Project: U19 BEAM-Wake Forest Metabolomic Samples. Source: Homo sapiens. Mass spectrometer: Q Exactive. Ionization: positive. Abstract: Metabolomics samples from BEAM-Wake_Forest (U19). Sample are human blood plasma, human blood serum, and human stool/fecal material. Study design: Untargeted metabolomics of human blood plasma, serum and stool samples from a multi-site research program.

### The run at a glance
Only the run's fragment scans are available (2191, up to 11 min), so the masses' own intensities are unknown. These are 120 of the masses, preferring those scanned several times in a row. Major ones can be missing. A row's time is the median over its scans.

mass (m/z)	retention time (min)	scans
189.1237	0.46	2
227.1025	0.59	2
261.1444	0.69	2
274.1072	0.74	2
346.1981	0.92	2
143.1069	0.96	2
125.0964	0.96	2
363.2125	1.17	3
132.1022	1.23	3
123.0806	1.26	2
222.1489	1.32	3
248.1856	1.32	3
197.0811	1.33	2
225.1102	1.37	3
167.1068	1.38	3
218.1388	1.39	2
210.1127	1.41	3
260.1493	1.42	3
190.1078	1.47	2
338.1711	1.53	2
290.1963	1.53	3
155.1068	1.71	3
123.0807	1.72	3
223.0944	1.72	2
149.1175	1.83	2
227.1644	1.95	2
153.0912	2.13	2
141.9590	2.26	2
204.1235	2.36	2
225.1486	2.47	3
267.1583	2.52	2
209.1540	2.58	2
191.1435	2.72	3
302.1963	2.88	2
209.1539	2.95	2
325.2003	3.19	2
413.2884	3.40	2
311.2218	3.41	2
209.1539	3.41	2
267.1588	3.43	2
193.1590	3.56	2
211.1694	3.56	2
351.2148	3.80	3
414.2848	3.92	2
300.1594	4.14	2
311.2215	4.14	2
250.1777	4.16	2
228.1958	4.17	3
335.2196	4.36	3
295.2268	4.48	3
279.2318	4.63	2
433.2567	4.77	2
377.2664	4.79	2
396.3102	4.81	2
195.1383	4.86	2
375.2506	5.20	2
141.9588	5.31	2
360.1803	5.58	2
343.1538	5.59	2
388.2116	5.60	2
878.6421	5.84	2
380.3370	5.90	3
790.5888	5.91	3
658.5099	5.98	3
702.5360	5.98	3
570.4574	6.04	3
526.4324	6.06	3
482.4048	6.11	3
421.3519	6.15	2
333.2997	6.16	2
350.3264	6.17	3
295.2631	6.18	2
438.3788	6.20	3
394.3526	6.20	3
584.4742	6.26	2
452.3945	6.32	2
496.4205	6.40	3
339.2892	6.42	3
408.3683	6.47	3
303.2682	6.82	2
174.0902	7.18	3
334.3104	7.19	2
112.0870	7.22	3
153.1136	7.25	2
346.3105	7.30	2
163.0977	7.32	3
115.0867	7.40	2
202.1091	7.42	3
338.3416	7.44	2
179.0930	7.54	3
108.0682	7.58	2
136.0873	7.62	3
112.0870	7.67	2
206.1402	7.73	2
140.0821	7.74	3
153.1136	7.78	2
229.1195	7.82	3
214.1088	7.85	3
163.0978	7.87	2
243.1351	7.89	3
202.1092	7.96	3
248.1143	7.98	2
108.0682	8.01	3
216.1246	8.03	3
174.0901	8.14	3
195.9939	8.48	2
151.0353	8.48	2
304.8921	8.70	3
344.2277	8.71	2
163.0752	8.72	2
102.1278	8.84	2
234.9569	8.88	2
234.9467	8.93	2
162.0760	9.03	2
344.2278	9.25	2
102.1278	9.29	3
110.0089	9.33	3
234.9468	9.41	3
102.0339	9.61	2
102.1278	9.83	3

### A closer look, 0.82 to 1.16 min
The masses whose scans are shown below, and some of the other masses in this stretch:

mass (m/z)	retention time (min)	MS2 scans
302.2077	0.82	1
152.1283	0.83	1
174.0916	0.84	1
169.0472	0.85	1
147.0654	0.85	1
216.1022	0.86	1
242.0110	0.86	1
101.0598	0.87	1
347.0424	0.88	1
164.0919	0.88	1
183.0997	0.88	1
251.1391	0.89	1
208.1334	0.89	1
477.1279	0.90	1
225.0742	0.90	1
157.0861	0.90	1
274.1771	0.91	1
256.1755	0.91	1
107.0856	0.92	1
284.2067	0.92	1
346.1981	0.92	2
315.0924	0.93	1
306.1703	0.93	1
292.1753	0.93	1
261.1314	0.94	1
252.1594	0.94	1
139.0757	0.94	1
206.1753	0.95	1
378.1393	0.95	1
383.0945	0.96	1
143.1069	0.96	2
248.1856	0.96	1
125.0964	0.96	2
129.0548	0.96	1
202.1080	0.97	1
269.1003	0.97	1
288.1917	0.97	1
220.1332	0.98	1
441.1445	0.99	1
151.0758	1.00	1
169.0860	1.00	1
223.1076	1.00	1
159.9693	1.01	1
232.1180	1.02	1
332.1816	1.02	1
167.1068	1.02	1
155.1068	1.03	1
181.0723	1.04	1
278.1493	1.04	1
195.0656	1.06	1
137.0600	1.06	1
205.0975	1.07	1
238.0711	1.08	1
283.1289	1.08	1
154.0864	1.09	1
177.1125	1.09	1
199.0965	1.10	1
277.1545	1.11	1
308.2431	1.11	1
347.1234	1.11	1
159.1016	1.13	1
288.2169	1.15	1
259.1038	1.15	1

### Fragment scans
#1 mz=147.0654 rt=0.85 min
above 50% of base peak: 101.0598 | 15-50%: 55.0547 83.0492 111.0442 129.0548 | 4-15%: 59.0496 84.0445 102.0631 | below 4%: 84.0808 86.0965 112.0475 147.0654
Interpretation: [M+H]+, C6H10O4, C(=O)(O)CCCCC(=O)O, adipic acid [level 2].
Annotated peaks:
55.0547 C4H7+ (loss of C2H4O4)
59.0496 C3H7O+ (loss of C3H4O3)
83.0492 C5H7O+ (loss of CH2O2 + H2O)
101.0598 C5H9O2+ (loss of CH2O2)
111.0442 C6H7O2+ (loss of 2 H2O)
129.0548 C6H9O3+ (loss of H2O)
147.0654 precursor

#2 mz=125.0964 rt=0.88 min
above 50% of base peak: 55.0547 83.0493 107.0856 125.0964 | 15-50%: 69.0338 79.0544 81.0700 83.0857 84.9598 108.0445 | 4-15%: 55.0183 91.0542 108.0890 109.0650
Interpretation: Ion formula C8H13O+; adduct and structure open. May be an in-source fragment.
Annotated peaks:
55.0183 C3H3O+ (loss of C5H10)
55.0547 C4H7+ (loss of C4H6O)
69.0338 C4H5O+ (loss of C4H8)
79.0544 C6H7+ (loss of C2H6O)
81.0700 C6H9+ (loss of C2H4O)
83.0493 C5H7O+ (loss of C3H6)
83.0857 C6H11+ (loss of C2H2O)
91.0542 C7H7+
107.0856 C8H11+ (loss of H2O)
109.0650 C7H9O+ (loss of CH4)
125.0964 precursor

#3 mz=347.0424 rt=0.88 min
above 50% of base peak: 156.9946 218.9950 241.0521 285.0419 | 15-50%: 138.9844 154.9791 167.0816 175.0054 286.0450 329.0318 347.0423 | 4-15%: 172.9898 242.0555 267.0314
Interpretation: Reads as metal adduct ion.

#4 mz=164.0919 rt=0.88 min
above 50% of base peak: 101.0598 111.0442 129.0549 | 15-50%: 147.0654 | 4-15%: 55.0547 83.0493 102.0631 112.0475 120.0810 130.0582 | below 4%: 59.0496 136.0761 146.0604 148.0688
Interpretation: Elutes with scan 1, and the two masses fit one molecule, C6H10O4, as [M+H]+ there and [M+NH4]+ here. That would make the ion C6H14NO4+.
Annotated peaks:
55.0547 C4H7+
83.0493 C5H7O+
101.0598 C5H9O2+ (loss of CH5NO2)
111.0442 C6H7O2+ (loss of 2 H2O + NH3)
129.0549 C6H9O3+ (loss of H2O + NH3)
147.0654 C6H11O4+ (loss of NH3)

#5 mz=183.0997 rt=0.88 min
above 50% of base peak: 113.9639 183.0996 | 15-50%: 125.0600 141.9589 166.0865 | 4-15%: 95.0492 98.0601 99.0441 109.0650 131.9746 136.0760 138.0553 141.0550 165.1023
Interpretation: Tentative composition C6H11N6O+. This scan alone may not settle the call. Some main peaks are unassigned, so the spectrum may be mixed.

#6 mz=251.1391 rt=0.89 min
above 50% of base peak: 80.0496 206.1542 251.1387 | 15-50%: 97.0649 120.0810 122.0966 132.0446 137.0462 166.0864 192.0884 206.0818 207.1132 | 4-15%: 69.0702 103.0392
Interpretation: Ion formula C13H19N2O3+; adduct and structure open.
Annotated peaks:
69.0702 C5H9+
80.0496 C5H6N+
97.0649 C6H9O+
103.0392 C4H7O3+
120.0810 C8H10N+
122.0966 C8H12N+
132.0446 C8H6NO+
166.0864 C9H12NO2+ (loss of C4H7NO)
206.0818 C11H12NO3+ (loss of C2H7N)
207.1132 C11H15N2O2+ (loss of C2H4O)
251.1387 precursor

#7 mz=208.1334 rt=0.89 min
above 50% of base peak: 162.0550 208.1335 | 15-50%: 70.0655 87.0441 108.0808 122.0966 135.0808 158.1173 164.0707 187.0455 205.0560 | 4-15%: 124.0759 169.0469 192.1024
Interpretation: Tentative composition C12H18NO2+.
Annotated peaks:
70.0655 C4H8N+
87.0441 C4H7O2+
108.0808 C7H10N+
122.0966 C8H12N+ (loss of C4H6O2)
124.0759 C7H10NO+ (loss of C5H8O)
135.0808 C9H11O+ (loss of C3H7NO)
158.1173 C8H16NO2+ (loss of C4H2)
164.0707 C9H10NO2+ (loss of C3H8)
192.1024 C11H14NO2+ (loss of CH4)
208.1335 precursor

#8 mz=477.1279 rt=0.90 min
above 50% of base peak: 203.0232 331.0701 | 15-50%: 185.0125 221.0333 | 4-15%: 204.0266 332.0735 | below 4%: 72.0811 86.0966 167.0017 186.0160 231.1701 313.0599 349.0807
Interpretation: Reads as metal adduct ion.

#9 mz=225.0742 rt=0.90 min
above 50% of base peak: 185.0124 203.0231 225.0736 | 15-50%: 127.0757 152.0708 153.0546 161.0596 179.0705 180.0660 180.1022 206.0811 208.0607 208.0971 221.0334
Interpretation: Mass differences fit CH2O2 + H2O to 161.0596. Small ions: 153.0546 C8H9O3+, 152.0708 C8H10NO2+, 127.0757 C7H11O2+.

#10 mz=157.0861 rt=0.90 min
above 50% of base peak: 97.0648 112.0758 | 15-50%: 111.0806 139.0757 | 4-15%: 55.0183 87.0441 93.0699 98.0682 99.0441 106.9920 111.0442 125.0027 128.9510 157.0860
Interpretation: Likely formula C8H12O3 ([M+H]+, ion C8H13O3+).
Candidates for C8H12O3 [M+H]+, with the chance of each:
6-(2-oxopropyl)oxan-2-one, CC(=O)CC1CCCC(=O)O1 0.14
5-butanoyloxolan-2-one, CCCC(=O)C1CCC(=O)O1 0.08
3-(3-oxobutyl)oxolan-2-one, CC(=O)CCC1CCOC1=O 0.04
something else 0.74
Annotated peaks:
55.0183 C3H3O+
87.0441 C4H7O2+ (loss of C4H6O)
93.0699 C7H9+ (loss of CH2O2 + H2O)
97.0648 C6H9O+ (loss of C2H4O2)
99.0441 C5H7O2+ (loss of C3H6O)
111.0442 C6H7O2+ (loss of C2H6O)
111.0806 C7H11O+ (loss of CH2O2)
139.0757 C8H11O2+ (loss of H2O)
157.0860 precursor

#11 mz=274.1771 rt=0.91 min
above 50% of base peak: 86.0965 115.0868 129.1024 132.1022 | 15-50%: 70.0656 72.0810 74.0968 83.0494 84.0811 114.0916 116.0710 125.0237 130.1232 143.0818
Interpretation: Small ions: 143.0818 C6H11N2O2+, 132.1022 C6H14NO2+, 130.1232 C7H16NO+, 129.1024 C6H13N2O+, 116.0710 C5H10NO2+, 115.0868 C5H11N2O+, 114.0916 C6H12NO+, 86.0965 C5H12N+, 84.0811 C5H10N+, 83.0494 C5H7O+, 74.0968 C4H12N+, 72.0810 C4H10N+, 70.0656 C4H8N+. Commonly read as 86.0965 (leucine or isoleucine immonium), 84.0811 (lysine or pipecolate immonium), 70.0656 (proline immonium), though other structures fit.

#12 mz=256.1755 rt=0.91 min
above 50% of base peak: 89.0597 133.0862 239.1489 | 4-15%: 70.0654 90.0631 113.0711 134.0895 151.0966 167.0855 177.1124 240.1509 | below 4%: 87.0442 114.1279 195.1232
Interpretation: Best structure, with high confidence: pentaethylene glycol, OCCOCCOCCOCCOCCO (C10H22O6, [M+NH4]+).
Candidates for C10H22O6 [M+NH4]+, with the chance of each:
pentaethylene glycol, OCCOCCOCCOCCOCCO 0.90
something else 0.10
Annotated peaks:
89.0597 C4H9O2+
133.0862 C6H13O3+
151.0966 C6H15O4+
177.1124 C8H17O4+
239.1489 C10H23O6+ (loss of NH3)

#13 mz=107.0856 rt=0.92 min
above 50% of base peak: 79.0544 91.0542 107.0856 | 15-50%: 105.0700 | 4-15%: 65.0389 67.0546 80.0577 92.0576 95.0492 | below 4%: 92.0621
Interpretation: Ion formula C8H11+; adduct and structure open.
Annotated peaks:
65.0389 C5H5+ (loss of C3H6)
67.0546 C5H7+ (loss of C3H4)
79.0544 C6H7+ (loss of C2H4)
91.0542 C7H7+ (loss of CH4)
107.0856 precursor

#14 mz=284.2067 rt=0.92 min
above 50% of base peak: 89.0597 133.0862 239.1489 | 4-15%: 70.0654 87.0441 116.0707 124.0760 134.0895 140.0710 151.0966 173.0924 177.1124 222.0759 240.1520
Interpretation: [M+NH4]+ of C12H26O6; best candidate, uncertain: 3,6,9,12,15-Pentaoxaheptadecan-1-ol, CCOCCOCCOCCOCCOCCO.
Candidates for C12H26O6 [M+NH4]+, with the chance of each:
3,6,9,12,15-Pentaoxaheptadecan-1-ol, CCOCCOCCOCCOCCOCCO 0.52
something else 0.48
Annotated peaks:
87.0441 C4H7O2+
89.0597 C4H9O2+
133.0862 C6H13O3+
151.0966 C6H15O4+
239.1489 C10H23O6+ (loss of C2H7N)

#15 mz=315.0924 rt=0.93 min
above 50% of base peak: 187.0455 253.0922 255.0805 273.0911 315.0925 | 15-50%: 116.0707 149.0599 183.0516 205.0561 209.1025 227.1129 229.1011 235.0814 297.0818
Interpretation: Mass differences fit H2O to 297.0818, C5H8O4 to 183.0516. Small ions: 116.0707 C5H10NO2+.

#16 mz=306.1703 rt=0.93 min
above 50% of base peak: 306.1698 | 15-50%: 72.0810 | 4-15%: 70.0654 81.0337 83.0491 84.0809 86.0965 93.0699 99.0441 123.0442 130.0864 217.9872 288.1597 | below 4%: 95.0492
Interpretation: Tentative composition C17H24NO4+.
Annotated peaks:
70.0654 C4H8N+
72.0810 C4H10N+
81.0337 C5H5O+
83.0491 C5H7O+
84.0809 C5H10N+
86.0965 C5H12N+
93.0699 C7H9+
95.0492 C6H7O+
99.0441 C5H7O2+
123.0442 C7H7O2+
130.0864 C6H12NO2+
288.1597 C17H22NO3+ (loss of H2O)
306.1698 precursor

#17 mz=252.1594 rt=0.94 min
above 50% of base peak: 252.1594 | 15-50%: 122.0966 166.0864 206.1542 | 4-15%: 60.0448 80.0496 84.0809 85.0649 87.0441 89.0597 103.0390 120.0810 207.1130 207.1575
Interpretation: Ion formula C14H22NO3+; adduct and structure open.
Annotated peaks:
60.0448 C2H6NO+
80.0496 C5H6N+
84.0809 C5H10N+
85.0649 C5H9O+
87.0441 C4H7O2+
103.0390 C4H7O3+
120.0810 C8H10N+
122.0966 C8H12N+
166.0864 C9H12NO2+ (loss of C5H10O)
206.1542 C13H20NO+ (loss of CH2O2)
252.1594 precursor

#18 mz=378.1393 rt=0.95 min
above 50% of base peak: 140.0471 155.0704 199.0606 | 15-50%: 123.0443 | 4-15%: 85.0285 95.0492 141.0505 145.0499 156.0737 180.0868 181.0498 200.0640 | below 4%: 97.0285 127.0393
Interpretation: [M+NH4]+ of C15H20O10: Glucosyringic acid, COc1cc(C(=O)O)cc(OC)c1OC1OC(CO)C(O)C(O)C1O, or an isomer much like it.
Candidates for C15H20O10 [M+NH4]+, with the chance of each:
Glucosyringic acid, COc1cc(C(=O)O)cc(OC)c1OC1OC(CO)C(O)C(O)C1O 0.40
Benzoic acid + 1O, 2MeO, O-Hex, COc1cc(C(=O)OC2OC(CO)C(O)C(O)C2O)cc(OC)c1O 0.12
something else 0.48
Annotated peaks:
85.0285 C4H5O2+
95.0492 C6H7O+
123.0443 C7H7O2+
140.0471 C7H8O3+•
145.0499 C6H9O4+
155.0704 C8H11O3+
180.0868 C6H14NO5+
181.0498 C9H9O4+
199.0606 C9H11O5+

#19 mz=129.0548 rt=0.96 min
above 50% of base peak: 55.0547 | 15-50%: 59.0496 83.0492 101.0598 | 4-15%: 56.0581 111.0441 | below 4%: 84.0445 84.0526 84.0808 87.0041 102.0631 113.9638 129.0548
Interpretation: Likely formula C6H8O3 ([M+H]+, ion C6H9O3+).
Candidates for C6H8O3 [M+H]+, with the chance of each:
Oxepane-2,7-dione, O=C1CCCCC(=O)O1 0.14
something else 0.86
Annotated peaks:
55.0547 C4H7+ (loss of C2H2O3)
59.0496 C3H7O+ (loss of C3H2O2)
83.0492 C5H7O+ (loss of CH2O2)
101.0598 C5H9O2+ (loss of CO)
111.0441 C6H7O2+ (loss of H2O)
129.0548 precursor

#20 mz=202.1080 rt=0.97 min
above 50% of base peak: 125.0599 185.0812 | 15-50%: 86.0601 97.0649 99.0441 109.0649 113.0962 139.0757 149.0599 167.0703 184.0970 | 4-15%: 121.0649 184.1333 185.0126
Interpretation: Ion formula C9H16NO4+; adduct and structure open.
Annotated peaks:
97.0649 C6H9O+
99.0441 C5H7O2+
109.0649 C7H9O+ (loss of C2H7NO3)
113.0962 C7H13O+ (loss of C2H3NO3)
121.0649 C8H9O+
125.0599 C7H9O2+ (loss of C2H7NO2)
139.0757 C8H11O2+ (loss of CH5NO2)
149.0599 C9H9O2+ (loss of 2 H2O + NH3)
167.0703 C9H11O3+ (loss of H2O + NH3)
184.0970 C9H14NO3+ (loss of H2O)
185.0812 C9H13O4+ (loss of NH3)

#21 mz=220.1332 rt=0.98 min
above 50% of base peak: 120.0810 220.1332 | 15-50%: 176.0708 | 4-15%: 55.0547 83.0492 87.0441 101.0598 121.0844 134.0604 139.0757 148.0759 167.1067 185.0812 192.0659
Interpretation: Ion formula C13H18NO2+; adduct and structure open.
Annotated peaks:
55.0547 C4H7+
83.0492 C5H7O+
87.0441 C4H7O2+
101.0598 C5H9O2+
120.0810 C8H10N+
134.0604 C8H8NO+ (loss of C5H10O)
139.0757 C8H11O2+ (loss of C5H7N)
148.0759 C9H10NO+ (loss of C4H8O)
167.1067 C10H15O2+ (loss of C3H3N)
176.0708 C10H10NO2+ (loss of C3H8)
220.1332 precursor

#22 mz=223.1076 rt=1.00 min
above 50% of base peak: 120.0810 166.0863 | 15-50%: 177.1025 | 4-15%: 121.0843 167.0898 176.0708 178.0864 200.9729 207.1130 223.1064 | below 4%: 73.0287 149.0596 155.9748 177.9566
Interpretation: Formula C11H14N2O3, ion [M+H]+. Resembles Glycyl-L-phenylalanine (NCC(=O)NC(Cc1ccccc1)C(=O)O) but not peak for peak; possibly an isomer.
Annotated peaks:
120.0810 C8H10N+
149.0596 C9H9O2+ (loss of C2H6N2O)
166.0863 C9H12NO2+ (loss of C2H3NO)
177.1025 C10H13N2O+ (loss of CH2O2)
223.1064 precursor

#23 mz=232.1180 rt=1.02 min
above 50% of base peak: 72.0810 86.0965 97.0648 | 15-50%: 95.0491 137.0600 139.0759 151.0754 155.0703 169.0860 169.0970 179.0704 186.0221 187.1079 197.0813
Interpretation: Ion formula C10H18NO5+; adduct and structure open.
Annotated peaks:
95.0491 C6H7O+
97.0648 C6H9O+
137.0600 C8H9O2+
139.0759 C8H11O2+ (loss of C2H7NO3)
151.0754 C9H11O2+
155.0703 C8H11O3+ (loss of C2H7NO2)
169.0860 C9H13O3+ (loss of CH5NO2)
179.0704 C10H11O3+ (loss of 2 H2O + NH3)
197.0813 C10H13O4+ (loss of H2O + NH3)

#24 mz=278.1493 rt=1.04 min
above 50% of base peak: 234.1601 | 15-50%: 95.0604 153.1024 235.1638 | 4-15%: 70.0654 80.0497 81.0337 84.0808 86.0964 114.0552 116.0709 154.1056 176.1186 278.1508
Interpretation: Mass differences fit CO2 to 234.1601. Ranked ion formulas (unconfirmed): C14H20N3O3+ 0.67. If right, neutral C14H19N3O3, [M+H]+. Under C14H20N3O3+: peaks explained: 234.1601 C13H20N3O+, 176.1186 C10H14N3+, 153.1024 C8H13N2O+, 116.0709 C5H10NO2+, 114.0552 C5H8NO2+, 95.0604 C5H7N2+, 86.0964 C5H12N+, 84.0808 C5H10N+, 81.0337 C5H5O+, 80.0497 C5H6N+, 70.0654 C4H8N+.

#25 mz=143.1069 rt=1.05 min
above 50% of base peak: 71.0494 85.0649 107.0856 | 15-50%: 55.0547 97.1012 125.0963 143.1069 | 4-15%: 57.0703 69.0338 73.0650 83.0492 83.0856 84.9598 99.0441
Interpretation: Ion formula C8H15O2+; adduct and structure open.
Annotated peaks:
55.0547 C4H7+ (loss of C4H8O2)
57.0703 C4H9+ (loss of C4H6O2)
69.0338 C4H5O+ (loss of C4H10O)
71.0494 C4H7O+ (loss of C4H8O)
73.0650 C4H9O+ (loss of C4H6O)
83.0492 C5H7O+ (loss of C3H8O)
83.0856 C6H11+ (loss of C2H4O2)
85.0649 C5H9O+ (loss of C3H6O)
97.1012 C7H13+ (loss of CH2O2)
99.0441 C5H7O2+ (loss of C3H8)
107.0856 C8H11+ (loss of 2 H2O)
125.0963 C8H13O+ (loss of H2O)
143.1069 precursor

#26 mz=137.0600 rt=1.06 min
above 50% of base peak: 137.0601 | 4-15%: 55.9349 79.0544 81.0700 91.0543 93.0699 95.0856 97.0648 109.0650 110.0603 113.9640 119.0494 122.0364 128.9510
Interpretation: Ion formula C8H9O2+; adduct and structure open.
Annotated peaks:
79.0544 C6H7+ (loss of C2H2O2)
81.0700 C6H9+ (loss of C2O2)
91.0543 C7H7+ (loss of CH2O2)
93.0699 C7H9+ (loss of CO2)
109.0650 C7H9O+ (loss of CO)
119.0494 C8H7O+ (loss of H2O)
122.0364 C7H6O2+•
137.0601 precursor

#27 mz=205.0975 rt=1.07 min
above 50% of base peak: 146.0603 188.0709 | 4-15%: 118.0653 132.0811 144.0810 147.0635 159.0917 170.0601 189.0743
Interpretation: Neutral formula C11H12N2O2 ([M+H]+); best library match Tryptophan, SMILES NC(Cc1c[nH]c2ccccc12)C(=O)O. Ambiguous: O=C(O)CNCc1c[nH]c2ccccc12 fits too.
Annotated peaks:
118.0653 C8H8N+ (loss of C3H5NO2)
132.0811 C9H10N+ (loss of C2H3NO2)
144.0810 C10H10N+ (loss of CH3NO2)
146.0603 C9H8NO+ (loss of C2H5NO)
159.0917 C10H11N2+ (loss of CH2O2)
170.0601 C11H8NO+ (loss of H2O + NH3)
188.0709 C11H10NO2+ (loss of NH3)

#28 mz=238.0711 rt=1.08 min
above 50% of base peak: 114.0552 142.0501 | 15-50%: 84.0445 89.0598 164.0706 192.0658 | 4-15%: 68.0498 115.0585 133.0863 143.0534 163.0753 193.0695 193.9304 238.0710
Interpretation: Ion formula C11H12NO5+; adduct and structure open.
Annotated peaks:
68.0498 C4H6N+
84.0445 C4H6NO+
114.0552 C5H8NO2+
142.0501 C6H8NO3+ (loss of C5H4O2)
163.0753 C10H11O2+ (loss of CHNO3)
164.0706 C9H10NO2+ (loss of C2H2O3)
192.0658 C10H10NO3+ (loss of CH2O2)
238.0710 precursor

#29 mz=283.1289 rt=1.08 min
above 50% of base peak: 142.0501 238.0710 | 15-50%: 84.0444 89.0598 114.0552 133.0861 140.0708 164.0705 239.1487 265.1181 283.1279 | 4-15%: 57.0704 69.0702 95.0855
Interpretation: Tentative composition C13H19N2O5+.
Annotated peaks:
57.0704 C4H9+
69.0702 C5H9+
84.0444 C4H6NO+
89.0598 C4H9O2+
95.0855 C7H11+
114.0552 C5H8NO2+
133.0861 C6H13O3+
140.0708 C7H10NO2+
142.0501 C6H8NO3+
164.0705 C9H10NO2+
238.0710 C11H12NO5+ (loss of C2H7N)
265.1181 C13H17N2O4+ (loss of H2O)
283.1279 precursor

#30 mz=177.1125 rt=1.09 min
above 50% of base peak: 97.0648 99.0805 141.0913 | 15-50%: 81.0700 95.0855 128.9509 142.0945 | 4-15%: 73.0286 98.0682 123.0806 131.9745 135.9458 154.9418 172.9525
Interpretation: Likely formula C8H16O4 ([M+H]+, ion C8H17O4+).
Annotated peaks:
73.0286 C3H5O2+
81.0700 C6H9+
95.0855 C7H11+
97.0648 C6H9O+
99.0805 C6H11O+ (loss of C2H6O3)
123.0806 C8H11O+ (loss of 3 H2O)
141.0913 C8H13O2+ (loss of 2 H2O)

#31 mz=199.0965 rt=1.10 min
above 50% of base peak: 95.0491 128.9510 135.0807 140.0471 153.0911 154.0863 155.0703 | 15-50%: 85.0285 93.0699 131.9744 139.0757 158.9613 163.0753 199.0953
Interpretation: Formula C10H14O4 ([M+H]+), rings plus double bonds: 4. No structure assigned.
Annotated peaks:
85.0285 C4H5O2+
93.0699 C7H9+
95.0491 C6H7O+
135.0807 C9H11O+ (loss of CH2O2 + H2O)
139.0757 C8H11O2+ (loss of C2H4O2)
140.0471 C7H8O3+•
153.0911 C9H13O2+ (loss of CH2O2)
155.0703 C8H11O3+ (loss of C2H4O)
163.0753 C10H11O2+ (loss of 2 H2O)
199.0953 precursor

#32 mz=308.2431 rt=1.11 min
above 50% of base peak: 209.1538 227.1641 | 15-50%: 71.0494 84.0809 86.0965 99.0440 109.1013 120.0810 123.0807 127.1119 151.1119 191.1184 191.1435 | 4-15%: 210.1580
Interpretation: Ion formula C15H34NO5+; adduct and structure open.
Annotated peaks:
71.0494 C4H7O+
99.0440 C5H7O2+
109.1013 C8H13+
123.0807 C8H11O+
127.1119 C8H15O+
151.1119 C10H15O+
191.1435 C13H19O+
209.1538 C13H21O2+
227.1641 C13H23O3+

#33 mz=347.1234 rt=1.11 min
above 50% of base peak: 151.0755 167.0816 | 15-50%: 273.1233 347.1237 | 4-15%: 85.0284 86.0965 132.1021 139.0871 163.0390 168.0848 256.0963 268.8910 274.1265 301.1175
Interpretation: Likely formula C17H18N2O6 ([M+H]+, ion C17H19N2O6+).
Annotated peaks:
85.0284 C4H5O2+
86.0965 C5H12N+
139.0871 C7H11N2O+
151.0755 C9H11O2+
163.0390 C9H7O3+
167.0816 C8H11N2O2+
256.0963 C15H14NO3+ (loss of C2H5NO3)
273.1233 C15H17N2O3+ (loss of C2H2O3)
347.1237 precursor

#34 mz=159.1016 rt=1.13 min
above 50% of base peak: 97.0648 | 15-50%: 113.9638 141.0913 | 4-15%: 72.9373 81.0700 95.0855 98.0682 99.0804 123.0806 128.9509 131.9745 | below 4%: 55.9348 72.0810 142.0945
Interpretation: Appears at about the same time as scan 30, and together they fit one molecule, C8H16O4, as [M+H]+ there and [M+H-H2O]+ here. So this ion is probably C8H15O3+.
Annotated peaks:
81.0700 C6H9+ (loss of C2H6O3)
95.0855 C7H11+ (loss of CH2O2 + H2O)
97.0648 C6H9O+ (loss of C2H6O2)
99.0804 C6H11O+ (loss of C2H4O2)
123.0806 C8H11O+ (loss of 2 H2O)
141.0913 C8H13O2+ (loss of H2O)

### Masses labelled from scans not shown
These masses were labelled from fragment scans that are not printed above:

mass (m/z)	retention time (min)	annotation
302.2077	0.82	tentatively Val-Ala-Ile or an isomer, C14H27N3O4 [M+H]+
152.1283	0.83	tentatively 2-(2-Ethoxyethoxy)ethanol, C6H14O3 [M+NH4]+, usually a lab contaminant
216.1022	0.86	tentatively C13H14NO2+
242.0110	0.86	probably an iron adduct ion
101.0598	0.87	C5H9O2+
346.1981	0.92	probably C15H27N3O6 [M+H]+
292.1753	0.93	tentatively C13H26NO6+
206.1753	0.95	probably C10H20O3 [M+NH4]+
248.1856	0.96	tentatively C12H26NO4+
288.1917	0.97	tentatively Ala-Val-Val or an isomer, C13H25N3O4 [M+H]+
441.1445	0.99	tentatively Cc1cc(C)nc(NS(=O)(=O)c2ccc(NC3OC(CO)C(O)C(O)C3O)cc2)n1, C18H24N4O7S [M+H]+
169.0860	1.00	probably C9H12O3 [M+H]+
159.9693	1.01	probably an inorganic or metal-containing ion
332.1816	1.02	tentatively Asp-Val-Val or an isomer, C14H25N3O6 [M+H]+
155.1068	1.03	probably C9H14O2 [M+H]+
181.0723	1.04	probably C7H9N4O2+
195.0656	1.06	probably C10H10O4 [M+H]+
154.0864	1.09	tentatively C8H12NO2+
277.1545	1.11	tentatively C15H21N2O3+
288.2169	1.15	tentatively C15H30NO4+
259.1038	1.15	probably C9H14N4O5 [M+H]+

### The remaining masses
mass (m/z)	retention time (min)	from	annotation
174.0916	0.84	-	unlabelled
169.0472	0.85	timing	probably [M+Na]+ of the molecule that gives 147.0654 (putatively adipic acid)
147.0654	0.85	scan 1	putatively adipic acid, C6H10O4 [M+H]+
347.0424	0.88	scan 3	probably a metal adduct ion
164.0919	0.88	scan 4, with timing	probably [M+NH4]+ of the molecule that gives 147.0654 (putatively adipic acid)
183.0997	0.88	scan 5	tentatively C6H11N6O+ (the spectrum may be mixed)
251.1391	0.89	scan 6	C13H19N2O3+
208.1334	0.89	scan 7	tentatively C12H18NO2+
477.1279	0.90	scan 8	probably a metal adduct ion
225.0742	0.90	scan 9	unlabelled
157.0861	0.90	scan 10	probably C8H12O3 [M+H]+
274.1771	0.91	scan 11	unlabelled
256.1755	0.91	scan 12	pentaethylene glycol, C10H22O6 [M+NH4]+, usually a lab contaminant
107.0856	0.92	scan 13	C8H11+
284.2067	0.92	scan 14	tentatively 3,6,9,12,15-Pentaoxaheptadecan-1-ol, C12H26O6 [M+NH4]+, usually a lab contaminant
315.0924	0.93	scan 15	unlabelled
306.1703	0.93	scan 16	tentatively C17H24NO4+
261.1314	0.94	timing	probably [M+Na]+ of the molecule that gives 256.1755 (pentaethylene glycol), usually a lab contaminant
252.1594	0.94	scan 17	C14H22NO3+
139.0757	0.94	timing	probably [M+H-H2O]+ of the molecule that gives 157.0861 (C8H12O3)
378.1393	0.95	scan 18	Glucosyringic acid or an isomer, C15H20O10 [M+NH4]+
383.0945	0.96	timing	probably [M+Na]+ of the molecule that gives 378.1393 (Glucosyringic acid or an isomer)
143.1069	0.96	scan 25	C8H15O2+
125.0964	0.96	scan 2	C8H13O+
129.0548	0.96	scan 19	probably C6H8O3 [M+H]+
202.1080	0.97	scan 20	C9H16NO4+
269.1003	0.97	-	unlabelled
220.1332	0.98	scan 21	C13H18NO2+
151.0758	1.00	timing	probably [M+H-H2O]+ of the molecule that gives 169.0860 (C9H12O3)
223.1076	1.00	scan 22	tentatively Glycyl-L-phenylalanine or an isomer, C11H14N2O3 [M+H]+
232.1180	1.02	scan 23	C10H18NO5+
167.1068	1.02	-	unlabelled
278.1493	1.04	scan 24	unlabelled
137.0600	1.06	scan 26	C8H9O2+
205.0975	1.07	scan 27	putatively Tryptophan or an isomer, C11H12N2O2 [M+H]+
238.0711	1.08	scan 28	C11H12NO5+
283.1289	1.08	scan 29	tentatively C13H19N2O5+
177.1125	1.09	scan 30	probably C8H16O4 [M+H]+
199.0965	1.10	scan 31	probably C10H14O4 [M+H]+
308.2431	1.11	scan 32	C15H34NO5+
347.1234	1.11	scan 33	probably C17H18N2O6 [M+H]+
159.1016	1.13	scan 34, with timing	probably [M+H-H2O]+ of the molecule that gives 177.1125 (C8H16O4)

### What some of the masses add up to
- At 0.85 min, 3 masses probably come from one molecule, putatively adipic acid (C6H10O4): 147.0654 [M+H]+, 169.0472 [M+Na]+ and 164.0919 [M+NH4]+.
- At 0.90 min, 2 masses probably come from one molecule, C8H12O3: 157.0861 [M+H]+ and 139.0757 [M+H-H2O]+.
- At 0.91 min, 2 masses probably come from one molecule, pentaethylene glycol (C10H22O6), usually a lab contaminant: 256.1755 [M+NH4]+ and 261.1314 [M+Na]+.
- At 0.95 min, 2 masses probably come from one molecule, Glucosyringic acid or an isomer (C15H20O10): 378.1393 [M+NH4]+ and 383.0945 [M+Na]+.
- At 1.00 min, 2 masses probably come from one molecule, C9H12O3: 169.0860 [M+H]+ and 151.0758 [M+H-H2O]+.
- At 1.09 min, 2 masses probably come from one molecule, C8H16O4: 177.1125 [M+H]+ and 159.1016 [M+H-H2O]+.